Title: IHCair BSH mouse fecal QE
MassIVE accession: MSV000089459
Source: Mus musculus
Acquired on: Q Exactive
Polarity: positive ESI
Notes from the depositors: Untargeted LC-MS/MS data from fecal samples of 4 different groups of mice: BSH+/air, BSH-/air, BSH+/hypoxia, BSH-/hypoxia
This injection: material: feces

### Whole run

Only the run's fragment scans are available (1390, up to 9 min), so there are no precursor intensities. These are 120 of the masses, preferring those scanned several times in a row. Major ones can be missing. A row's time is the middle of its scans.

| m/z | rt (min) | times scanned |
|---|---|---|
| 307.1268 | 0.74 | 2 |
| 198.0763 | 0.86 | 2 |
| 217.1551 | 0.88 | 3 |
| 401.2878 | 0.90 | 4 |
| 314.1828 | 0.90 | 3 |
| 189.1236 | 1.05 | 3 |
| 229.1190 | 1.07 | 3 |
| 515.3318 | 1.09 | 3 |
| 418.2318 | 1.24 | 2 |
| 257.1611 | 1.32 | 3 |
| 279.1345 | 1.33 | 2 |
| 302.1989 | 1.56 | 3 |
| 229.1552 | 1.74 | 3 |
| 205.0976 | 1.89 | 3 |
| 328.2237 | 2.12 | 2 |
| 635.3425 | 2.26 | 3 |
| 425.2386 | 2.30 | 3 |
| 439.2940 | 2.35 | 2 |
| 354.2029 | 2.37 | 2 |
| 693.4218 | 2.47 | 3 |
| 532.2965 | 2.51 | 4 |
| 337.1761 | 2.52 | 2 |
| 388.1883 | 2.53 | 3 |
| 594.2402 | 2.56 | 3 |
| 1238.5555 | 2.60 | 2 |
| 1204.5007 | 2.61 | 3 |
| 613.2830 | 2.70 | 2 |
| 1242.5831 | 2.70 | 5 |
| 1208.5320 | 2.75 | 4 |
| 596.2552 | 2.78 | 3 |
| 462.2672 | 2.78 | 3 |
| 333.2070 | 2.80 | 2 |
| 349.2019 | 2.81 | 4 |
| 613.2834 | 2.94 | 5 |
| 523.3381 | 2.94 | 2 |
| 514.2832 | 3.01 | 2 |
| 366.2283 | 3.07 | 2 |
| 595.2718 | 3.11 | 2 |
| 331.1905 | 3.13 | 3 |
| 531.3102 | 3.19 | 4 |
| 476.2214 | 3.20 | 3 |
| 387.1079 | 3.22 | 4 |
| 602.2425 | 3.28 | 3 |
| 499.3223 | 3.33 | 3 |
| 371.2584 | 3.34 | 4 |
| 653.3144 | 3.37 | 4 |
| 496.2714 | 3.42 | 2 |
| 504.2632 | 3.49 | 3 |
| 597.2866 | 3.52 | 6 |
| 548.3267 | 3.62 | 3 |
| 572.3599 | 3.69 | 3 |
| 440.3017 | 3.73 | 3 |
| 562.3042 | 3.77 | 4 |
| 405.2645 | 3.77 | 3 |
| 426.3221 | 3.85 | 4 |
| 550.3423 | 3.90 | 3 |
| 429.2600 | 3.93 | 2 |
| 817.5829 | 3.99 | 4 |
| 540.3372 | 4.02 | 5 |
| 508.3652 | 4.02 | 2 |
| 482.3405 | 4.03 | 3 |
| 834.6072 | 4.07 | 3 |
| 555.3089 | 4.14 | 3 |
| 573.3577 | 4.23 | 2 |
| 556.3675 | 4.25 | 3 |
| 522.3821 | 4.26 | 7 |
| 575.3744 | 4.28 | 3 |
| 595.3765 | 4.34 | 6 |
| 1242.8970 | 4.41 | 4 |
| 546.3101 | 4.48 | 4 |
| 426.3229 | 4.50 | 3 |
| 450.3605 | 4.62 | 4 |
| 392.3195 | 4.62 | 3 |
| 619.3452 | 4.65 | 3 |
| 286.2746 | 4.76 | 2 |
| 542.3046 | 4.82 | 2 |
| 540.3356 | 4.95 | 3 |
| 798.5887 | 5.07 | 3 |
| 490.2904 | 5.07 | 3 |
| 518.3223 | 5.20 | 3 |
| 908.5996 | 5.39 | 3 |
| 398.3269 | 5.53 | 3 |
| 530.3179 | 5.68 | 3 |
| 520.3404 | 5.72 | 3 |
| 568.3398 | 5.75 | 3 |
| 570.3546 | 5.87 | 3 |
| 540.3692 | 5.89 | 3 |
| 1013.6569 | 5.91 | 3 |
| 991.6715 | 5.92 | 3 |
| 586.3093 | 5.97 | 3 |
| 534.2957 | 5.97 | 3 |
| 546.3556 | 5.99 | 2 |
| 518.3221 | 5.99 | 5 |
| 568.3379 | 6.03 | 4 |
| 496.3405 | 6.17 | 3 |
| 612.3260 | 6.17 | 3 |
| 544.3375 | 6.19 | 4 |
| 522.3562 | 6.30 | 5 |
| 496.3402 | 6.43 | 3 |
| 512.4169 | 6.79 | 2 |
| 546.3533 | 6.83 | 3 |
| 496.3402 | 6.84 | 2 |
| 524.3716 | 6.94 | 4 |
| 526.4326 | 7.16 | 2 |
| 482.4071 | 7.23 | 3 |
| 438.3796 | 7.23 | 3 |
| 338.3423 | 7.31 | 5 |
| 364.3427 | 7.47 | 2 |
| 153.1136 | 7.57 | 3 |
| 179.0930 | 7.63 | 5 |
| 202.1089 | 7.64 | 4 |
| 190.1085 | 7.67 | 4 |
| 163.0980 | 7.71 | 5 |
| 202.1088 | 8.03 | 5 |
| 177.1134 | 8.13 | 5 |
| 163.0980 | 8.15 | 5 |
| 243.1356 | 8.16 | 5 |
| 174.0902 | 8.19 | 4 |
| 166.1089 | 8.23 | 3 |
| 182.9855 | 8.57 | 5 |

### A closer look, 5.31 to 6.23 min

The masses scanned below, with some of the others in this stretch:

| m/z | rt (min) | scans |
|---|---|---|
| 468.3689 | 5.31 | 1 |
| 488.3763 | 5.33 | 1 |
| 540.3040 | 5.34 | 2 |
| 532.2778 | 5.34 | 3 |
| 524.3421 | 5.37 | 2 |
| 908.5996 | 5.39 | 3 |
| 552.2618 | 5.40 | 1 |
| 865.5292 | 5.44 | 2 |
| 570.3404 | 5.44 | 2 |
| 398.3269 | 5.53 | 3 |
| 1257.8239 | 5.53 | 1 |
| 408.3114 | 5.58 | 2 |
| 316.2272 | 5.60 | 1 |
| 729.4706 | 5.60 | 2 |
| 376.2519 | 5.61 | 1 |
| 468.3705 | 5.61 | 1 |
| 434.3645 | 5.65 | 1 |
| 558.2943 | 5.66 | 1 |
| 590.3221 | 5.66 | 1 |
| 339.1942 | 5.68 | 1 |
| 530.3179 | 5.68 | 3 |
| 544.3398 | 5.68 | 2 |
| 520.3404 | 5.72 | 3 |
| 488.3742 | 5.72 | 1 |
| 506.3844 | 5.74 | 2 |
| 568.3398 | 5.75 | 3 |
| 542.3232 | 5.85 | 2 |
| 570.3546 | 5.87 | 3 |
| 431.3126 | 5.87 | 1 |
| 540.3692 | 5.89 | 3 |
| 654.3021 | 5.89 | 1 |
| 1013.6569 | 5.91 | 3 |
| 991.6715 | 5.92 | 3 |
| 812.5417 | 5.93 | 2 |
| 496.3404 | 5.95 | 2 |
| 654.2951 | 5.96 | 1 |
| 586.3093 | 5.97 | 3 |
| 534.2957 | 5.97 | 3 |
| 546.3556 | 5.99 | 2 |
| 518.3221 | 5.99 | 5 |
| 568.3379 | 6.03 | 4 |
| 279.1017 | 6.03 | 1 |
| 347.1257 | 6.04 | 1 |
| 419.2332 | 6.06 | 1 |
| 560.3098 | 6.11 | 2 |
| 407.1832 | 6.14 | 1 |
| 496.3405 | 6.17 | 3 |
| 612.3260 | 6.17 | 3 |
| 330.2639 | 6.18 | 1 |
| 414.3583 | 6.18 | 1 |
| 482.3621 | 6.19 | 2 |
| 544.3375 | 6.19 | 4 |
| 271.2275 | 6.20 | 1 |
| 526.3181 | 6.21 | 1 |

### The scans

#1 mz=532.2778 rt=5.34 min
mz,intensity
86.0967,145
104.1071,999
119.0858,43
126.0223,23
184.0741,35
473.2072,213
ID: Fragments with one fitting formula: 104.1071 C5H14NO+, 86.0967 C5H12N+. Possible markers: 104.1071 (choline). No confident formula. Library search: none.

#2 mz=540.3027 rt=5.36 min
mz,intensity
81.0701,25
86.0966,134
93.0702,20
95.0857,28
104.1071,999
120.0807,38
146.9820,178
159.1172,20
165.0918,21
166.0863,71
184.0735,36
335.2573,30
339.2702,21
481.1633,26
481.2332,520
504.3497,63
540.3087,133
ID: Fragments with one fitting formula: 104.1071 C5H14NO+, 86.0966 C5H12N+. Possible markers: 104.1071 (choline). No confident formula. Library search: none.

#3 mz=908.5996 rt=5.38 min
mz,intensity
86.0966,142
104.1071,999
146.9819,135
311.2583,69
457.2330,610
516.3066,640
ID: Fragments with one fitting formula: 104.1071 C5H14NO+, 86.0966 C5H12N+. Possible markers: 104.1071 (choline). No confident formula. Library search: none.

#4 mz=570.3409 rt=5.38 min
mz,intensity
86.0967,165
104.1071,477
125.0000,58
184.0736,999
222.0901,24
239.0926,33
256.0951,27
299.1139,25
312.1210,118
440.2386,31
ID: Fragments with one fitting formula: 104.1071 C5H14NO+, 86.0967 C5H12N+. Possible markers: 104.1071 (choline). Ranked ion formulas (unconfirmed): C26H53NO10P+ 0.37. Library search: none.

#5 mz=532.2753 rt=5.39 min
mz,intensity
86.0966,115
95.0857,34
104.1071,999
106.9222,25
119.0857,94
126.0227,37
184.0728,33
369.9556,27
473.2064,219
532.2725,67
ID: Fragments with one fitting formula: 119.0857 C9H11+, 104.1071 C5H14NO+, 86.0966 C5H12N+. Possible markers: 104.1071 (choline). No confident formula. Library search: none.

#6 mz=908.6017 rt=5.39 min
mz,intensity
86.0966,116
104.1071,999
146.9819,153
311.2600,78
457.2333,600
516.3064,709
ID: Fragments with one fitting formula: 104.1071 C5H14NO+, 86.0966 C5H12N+. Possible markers: 104.1071 (choline). No confident formula. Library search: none.

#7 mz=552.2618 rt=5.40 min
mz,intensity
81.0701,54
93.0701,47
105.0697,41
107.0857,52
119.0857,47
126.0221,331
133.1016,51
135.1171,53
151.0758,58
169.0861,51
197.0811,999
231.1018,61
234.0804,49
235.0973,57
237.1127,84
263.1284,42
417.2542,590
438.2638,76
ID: Fragments with one fitting formula: 135.1171 C10H15+, 133.1016 C10H13+, 107.0857 C8H11+, 81.0701 C6H9+. Ranked ion formulas (unconfirmed): C28H42NO8S+ 0.34. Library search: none.

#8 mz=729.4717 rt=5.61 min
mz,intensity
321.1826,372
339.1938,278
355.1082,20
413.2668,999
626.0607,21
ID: Ranked ion formulas (unconfirmed): C39H70O10P+ 0.65; C44H66NaO7+ 0.26. The first would be C39H69O10P as [M+H]+. If C39H70O10P+: assigned product ions: 413.2668 C19H42O7P+, 339.1938 C15H32O6P+, 321.1826 C15H30O5P+. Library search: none.

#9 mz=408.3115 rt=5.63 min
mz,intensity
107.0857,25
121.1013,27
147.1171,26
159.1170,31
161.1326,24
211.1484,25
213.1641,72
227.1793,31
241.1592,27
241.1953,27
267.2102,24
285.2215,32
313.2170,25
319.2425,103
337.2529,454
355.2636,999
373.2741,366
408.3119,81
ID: Likely formula C24H38O4 ([M+NH4]+, ion C24H42NO4+). Class: Steroids and steroid derivatives.
Structure candidates for C24H38O4 [M+NH4]+, most likely first:
28% 12alpha-hydroxy-3-oxo-5beta-cholan-24-oate, CC(CCC(=O)O)C1CCC2C3CCC4CC(=O)CCC4(C)C3CC(O)C12C
21% 7alpha-hydroxy-3-oxo-5beta-cholan-24-oate, CC(CCC(=O)O)C1CCC2C3C(O)CC4CC(=O)CCC4(C)C3CCC12C
3% CC(CCC(=O)O)C1CCC2C3CC(=O)C4CC(O)CCC4(C)C3CCC12C
48% none of these
Peak formulas, by exact mass:
213.1641 C16H21+
319.2425 C24H31+
337.2529 C24H33O+
355.2636 C24H35O2+ (loss of 2 H2O + NH3)
373.2741 C24H37O3+ (loss of H2O + NH3)
408.3119 C24H42NO4+ (precursor)

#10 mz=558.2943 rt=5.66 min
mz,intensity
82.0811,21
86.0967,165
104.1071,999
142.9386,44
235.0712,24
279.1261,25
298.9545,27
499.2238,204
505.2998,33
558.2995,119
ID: A weak lead: LPC 18:2, C26H50NO7P, [M+K]+.
Peak formulas, by exact mass:
86.0967 C5H12N+
104.1071 C5H14NO+
499.2238 C23H41KO7P+ (loss of C3H9N)
558.2995 C26H50KNO7P+ (precursor)

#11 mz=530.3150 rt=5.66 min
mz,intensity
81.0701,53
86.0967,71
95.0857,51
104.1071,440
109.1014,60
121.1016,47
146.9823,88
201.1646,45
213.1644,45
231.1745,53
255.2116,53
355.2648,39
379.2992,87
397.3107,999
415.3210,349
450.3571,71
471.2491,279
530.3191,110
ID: Fragments with one fitting formula: 109.1014 C8H13+, 104.1071 C5H14NO+, 95.0857 C7H11+, 86.0967 C5H12N+, 81.0701 C6H9+. Possible markers: 104.1071 (choline). No confident formula. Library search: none.

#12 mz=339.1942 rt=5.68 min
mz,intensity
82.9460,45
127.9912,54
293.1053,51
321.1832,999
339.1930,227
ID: Ion formula probably C20H28NaO3+.
Structure candidates for C20H28O3 [M+Na]+, most likely first:
44% CC(C)(O)c1ccc2c(c1)CCC1C(C)(C(=O)O)CCCC21C
56% none of these
Peak formulas, by exact mass:
321.1832 C20H26NaO2+ (loss of H2O)
339.1930 C20H28NaO3+ (precursor)

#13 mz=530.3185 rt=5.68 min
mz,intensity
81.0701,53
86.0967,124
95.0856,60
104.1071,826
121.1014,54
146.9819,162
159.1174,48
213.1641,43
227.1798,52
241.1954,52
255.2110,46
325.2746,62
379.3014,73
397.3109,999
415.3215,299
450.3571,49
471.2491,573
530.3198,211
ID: Fragments with one fitting formula: 121.1014 C9H13+, 104.1071 C5H14NO+, 95.0856 C7H11+, 86.0967 C5H12N+, 81.0701 C6H9+. Possible markers: 104.1071 (choline). No confident formula. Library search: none.

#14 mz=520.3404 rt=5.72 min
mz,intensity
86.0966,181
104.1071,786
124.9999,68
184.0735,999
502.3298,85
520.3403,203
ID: Appears at about the same time as scan 10, and together they fit one molecule, C26H50NO7P, as [M+K]+ there and [M+H]+ here. Lipid: LPC 18:2 (C26H50NO7P, [M+H]+).
Peak formulas, by exact mass:
86.0966 C5H12N+
104.1071 C5H14NO+
124.9999 C2H6O4P+
184.0735 C5H15NO4P+
502.3298 C26H49NO6P+ (loss of H2O)
520.3403 C26H51NO7P+ (precursor)

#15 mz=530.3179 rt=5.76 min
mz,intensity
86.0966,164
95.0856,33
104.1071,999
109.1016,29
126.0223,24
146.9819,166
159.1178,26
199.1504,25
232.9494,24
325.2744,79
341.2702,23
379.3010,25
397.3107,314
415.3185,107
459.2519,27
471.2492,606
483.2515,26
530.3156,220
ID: Fragments with one fitting formula: 104.1071 C5H14NO+, 86.0966 C5H12N+. Possible markers: 104.1071 (choline), 86.0966 (leucine or isoleucine immonium). No confident formula. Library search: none.

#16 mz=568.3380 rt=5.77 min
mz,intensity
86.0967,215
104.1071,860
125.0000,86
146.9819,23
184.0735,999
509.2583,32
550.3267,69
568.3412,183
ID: A weak lead: LPC 22:6, C30H50NO7P, [M+H]+.
Peak formulas, by exact mass:
86.0967 C5H12N+
104.1071 C5H14NO+
125.0000 C2H6O4P+
184.0735 C5H15NO4P+
568.3412 C30H51NO7P+ (precursor)

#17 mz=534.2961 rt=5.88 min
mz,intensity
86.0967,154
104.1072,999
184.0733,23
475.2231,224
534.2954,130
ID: Probably LPC 16:0, C24H50NO7P, as [M+K]+.
Peak formulas, by exact mass:
86.0967 C5H12N+
104.1072 C5H14NO+
475.2231 C21H41KO7P+ (loss of C3H9N)
534.2954 C24H50KNO7P+ (precursor)

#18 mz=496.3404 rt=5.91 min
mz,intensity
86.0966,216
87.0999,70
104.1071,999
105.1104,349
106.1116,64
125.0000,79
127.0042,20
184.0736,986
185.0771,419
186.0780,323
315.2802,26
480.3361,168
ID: Comes out with scan 17, and the two masses fit one molecule, C24H50NO7P, as [M+K]+ there and [M+H]+ here. [M+H]+ of LPC 16:0, C24H50NO7P (rule-based lipid annotation).
Peak formulas, by exact mass:
86.0966 C5H12N+
104.1071 C5H14NO+
125.0000 C2H6O4P+
184.0736 C5H15NO4P+

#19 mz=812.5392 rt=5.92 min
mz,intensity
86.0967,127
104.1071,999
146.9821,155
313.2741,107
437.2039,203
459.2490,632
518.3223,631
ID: Fragments with one fitting formula: 104.1071 C5H14NO+, 86.0967 C5H12N+. Possible markers: 104.1071 (choline). No confident formula. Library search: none.

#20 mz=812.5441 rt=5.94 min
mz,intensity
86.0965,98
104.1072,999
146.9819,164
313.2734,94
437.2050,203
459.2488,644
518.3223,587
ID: Fragments with one fitting formula: 104.1072 C5H14NO+, 86.0965 C5H12N+. Possible markers: 104.1072 (choline). No confident formula. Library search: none.

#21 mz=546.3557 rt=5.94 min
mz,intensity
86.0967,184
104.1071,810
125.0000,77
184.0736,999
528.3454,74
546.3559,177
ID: Level 3: LPC 20:3 | C28H52NO7P | [M+H]+. The chain is known only by its carbons and double bonds.
Peak formulas, by exact mass:
86.0967 C5H12N+
104.1071 C5H14NO+
125.0000 C2H6O4P+
184.0736 C5H15NO4P+
528.3454 C28H51NO6P+ (loss of H2O)
546.3559 C28H53NO7P+ (precursor)

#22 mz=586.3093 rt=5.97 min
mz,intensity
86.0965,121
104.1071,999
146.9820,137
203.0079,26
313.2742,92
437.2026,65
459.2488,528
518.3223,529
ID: Fragments with one fitting formula: 104.1071 C5H14NO+, 86.0965 C5H12N+. Possible markers: 104.1071 (choline). No confident formula. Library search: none.

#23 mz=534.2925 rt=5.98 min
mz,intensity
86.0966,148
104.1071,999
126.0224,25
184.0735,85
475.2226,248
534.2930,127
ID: Fragments with one fitting formula: 104.1071 C5H14NO+, 86.0966 C5H12N+. Possible markers: 104.1071 (choline). No confident formula. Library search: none.

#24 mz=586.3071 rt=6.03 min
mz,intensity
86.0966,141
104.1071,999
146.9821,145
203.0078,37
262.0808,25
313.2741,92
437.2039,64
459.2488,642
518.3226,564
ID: Fragments with one fitting formula: 104.1071 C5H14NO+, 86.0966 C5H12N+. Possible markers: 104.1071 (choline). No confident formula. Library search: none.

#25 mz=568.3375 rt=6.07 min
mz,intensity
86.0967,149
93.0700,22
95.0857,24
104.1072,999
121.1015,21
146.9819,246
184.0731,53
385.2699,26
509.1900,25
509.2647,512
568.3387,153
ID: Elutes with scan 21, and together they fit one molecule, C28H52NO7P, as [M+H]+ there and [M+Na]+ here. The ion is then C28H52NNaO7P+.
Peak formulas, by exact mass:
86.0967 C5H12N+
104.1072 C5H14NO+
146.9819 C2H5NaO4P+
509.2647 C25H43NaO7P+ (loss of C3H9N)
568.3387 C28H52NNaO7P+ (precursor)

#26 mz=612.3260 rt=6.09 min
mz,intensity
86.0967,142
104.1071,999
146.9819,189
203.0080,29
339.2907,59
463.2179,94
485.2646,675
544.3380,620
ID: Fragments with one fitting formula: 104.1071 C5H14NO+, 86.0967 C5H12N+. Possible markers: 104.1071 (choline). No confident formula. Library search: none.

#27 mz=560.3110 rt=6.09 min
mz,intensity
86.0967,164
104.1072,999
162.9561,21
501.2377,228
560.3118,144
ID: Probably LPC 18:1, C26H52NO7P, as [M+K]+.
Peak formulas, by exact mass:
86.0967 C5H12N+
104.1072 C5H14NO+
501.2377 C23H43KO7P+ (loss of C3H9N)
560.3118 C26H52KNO7P+ (precursor)

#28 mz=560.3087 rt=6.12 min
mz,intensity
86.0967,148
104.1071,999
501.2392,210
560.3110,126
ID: Probably LPC 18:1, C26H52NO7P, as [M+K]+.
Peak formulas, by exact mass:
86.0967 C5H12N+
104.1071 C5H14NO+
501.2392 C23H43KO7P+ (loss of C3H9N)
560.3110 C26H52KNO7P+ (precursor)

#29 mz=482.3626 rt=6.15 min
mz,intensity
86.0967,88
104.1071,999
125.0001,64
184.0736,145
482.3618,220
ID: Probably LPC O-16:0, C24H52NO6P, as [M+H]+.
Peak formulas, by exact mass:
86.0967 C5H12N+
104.1071 C5H14NO+
125.0001 C2H6O4P+
184.0736 C5H15NO4P+
482.3618 C24H53NO6P+ (precursor)

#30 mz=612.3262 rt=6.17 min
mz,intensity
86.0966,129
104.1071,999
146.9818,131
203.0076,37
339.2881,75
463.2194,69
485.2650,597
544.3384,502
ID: Fragments with one fitting formula: 104.1071 C5H14NO+, 86.0966 C5H12N+. Possible markers: 104.1071 (choline). Ranked ion formulas (unconfirmed): C31H47N3NaO8+ 0.10. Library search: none.

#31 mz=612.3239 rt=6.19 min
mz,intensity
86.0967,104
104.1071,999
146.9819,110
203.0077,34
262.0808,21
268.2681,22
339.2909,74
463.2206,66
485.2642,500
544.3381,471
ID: Fragments with one fitting formula: 104.1071 C5H14NO+, 86.0967 C5H12N+. Possible markers: 104.1071 (choline). No confident formula. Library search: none.

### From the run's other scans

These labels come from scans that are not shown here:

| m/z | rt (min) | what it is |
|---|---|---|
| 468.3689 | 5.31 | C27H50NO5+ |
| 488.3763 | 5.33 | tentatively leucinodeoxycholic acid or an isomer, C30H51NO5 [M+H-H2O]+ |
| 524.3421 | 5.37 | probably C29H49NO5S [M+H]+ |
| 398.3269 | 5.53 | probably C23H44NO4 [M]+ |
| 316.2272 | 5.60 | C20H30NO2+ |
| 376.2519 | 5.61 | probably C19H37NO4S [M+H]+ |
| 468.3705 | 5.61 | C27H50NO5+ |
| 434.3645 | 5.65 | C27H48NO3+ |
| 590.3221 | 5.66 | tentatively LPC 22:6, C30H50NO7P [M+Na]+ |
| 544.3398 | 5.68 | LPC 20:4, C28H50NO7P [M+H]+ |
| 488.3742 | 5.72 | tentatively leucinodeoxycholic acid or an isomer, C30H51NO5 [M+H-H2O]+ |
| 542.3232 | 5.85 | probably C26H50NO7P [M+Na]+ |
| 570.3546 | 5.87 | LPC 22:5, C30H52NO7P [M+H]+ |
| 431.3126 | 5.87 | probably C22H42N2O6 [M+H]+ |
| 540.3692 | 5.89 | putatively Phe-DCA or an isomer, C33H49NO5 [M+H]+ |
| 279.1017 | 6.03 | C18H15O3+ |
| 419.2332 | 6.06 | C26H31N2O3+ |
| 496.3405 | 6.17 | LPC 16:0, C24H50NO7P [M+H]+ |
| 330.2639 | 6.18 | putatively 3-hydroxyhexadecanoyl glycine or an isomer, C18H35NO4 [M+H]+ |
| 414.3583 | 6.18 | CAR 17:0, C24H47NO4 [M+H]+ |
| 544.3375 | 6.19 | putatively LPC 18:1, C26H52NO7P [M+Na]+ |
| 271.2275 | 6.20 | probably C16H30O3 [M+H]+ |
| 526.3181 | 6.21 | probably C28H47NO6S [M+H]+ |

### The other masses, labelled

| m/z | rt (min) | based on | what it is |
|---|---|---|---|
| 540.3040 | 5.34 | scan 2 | unknown |
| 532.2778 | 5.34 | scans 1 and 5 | unknown |
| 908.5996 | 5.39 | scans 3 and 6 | unknown |
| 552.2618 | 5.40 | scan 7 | unknown |
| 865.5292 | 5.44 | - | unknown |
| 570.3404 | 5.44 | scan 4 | unknown |
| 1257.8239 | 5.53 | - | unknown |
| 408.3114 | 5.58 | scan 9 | probably C24H38O4 [M+NH4]+ |
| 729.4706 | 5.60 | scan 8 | unknown |
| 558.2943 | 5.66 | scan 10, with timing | probably [M+K]+ of the molecule that gives 520.3404 (LPC 18:2) |
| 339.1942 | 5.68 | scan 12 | tentatively C20H28NaO3+ |
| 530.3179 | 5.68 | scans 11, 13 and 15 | unknown |
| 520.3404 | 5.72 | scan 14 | LPC 18:2, C26H50NO7P [M+H]+ |
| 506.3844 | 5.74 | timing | probably [M+H]+ of the molecule that gives 488.3742 (tentatively leucinodeoxycholic acid or an isomer) |
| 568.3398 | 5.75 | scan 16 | tentatively LPC 22:6, C30H50NO7P [M+H]+ |
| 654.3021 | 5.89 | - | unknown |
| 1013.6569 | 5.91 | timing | probably [2M+Na]+ of the molecule that gives 496.3404 (LPC 16:0) |
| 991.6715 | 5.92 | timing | probably [2M+H]+ of the molecule that gives 496.3404 (LPC 16:0) |
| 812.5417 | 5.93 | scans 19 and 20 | unknown |
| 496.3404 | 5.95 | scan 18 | LPC 16:0, C24H50NO7P [M+H]+ |
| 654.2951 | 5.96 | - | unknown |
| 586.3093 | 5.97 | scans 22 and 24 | unknown |
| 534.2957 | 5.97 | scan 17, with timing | probably [M+K]+ of the molecule that gives 496.3404 (LPC 16:0) |
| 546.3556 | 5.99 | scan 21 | LPC 20:3, C28H52NO7P [M+H]+ |
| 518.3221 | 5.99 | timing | probably [M+Na]+ of the molecule that gives 496.3404 (LPC 16:0) |
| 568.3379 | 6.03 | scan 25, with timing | probably [M+Na]+ of the molecule that gives 546.3556 (LPC 20:3) |
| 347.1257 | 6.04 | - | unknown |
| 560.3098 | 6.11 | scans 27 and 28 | likely LPC 18:1, C26H52NO7P [M+K]+ |
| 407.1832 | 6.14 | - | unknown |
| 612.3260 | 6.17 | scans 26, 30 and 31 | unknown |
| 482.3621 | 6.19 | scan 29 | likely LPC O-16:0, C24H52NO6P [M+H]+ |

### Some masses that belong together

- At 5.72 min, 2 masses probably come from one molecule, LPC 18:2 (C26H50NO7P): 520.3404 [M+H]+ and 558.2943 [M+K]+.
- At 5.72 min, 2 masses probably come from one molecule, tentatively leucinodeoxycholic acid or an isomer (C30H51NO5): 488.3742 [M+H-H2O]+ and 506.3844 [M+H]+.
- At 5.95 min, 5 masses probably come from one molecule, LPC 16:0 (C24H50NO7P): 496.3404 [M+H]+, 518.3221 [M+Na]+, 534.2957 [M+K]+, 991.6715 [2M+H]+ and 1013.6569 [2M+Na]+.
- At 5.99 min, 2 masses probably come from one molecule, LPC 20:3 (C28H52NO7P): 546.3556 [M+H]+ and 568.3379 [M+Na]+.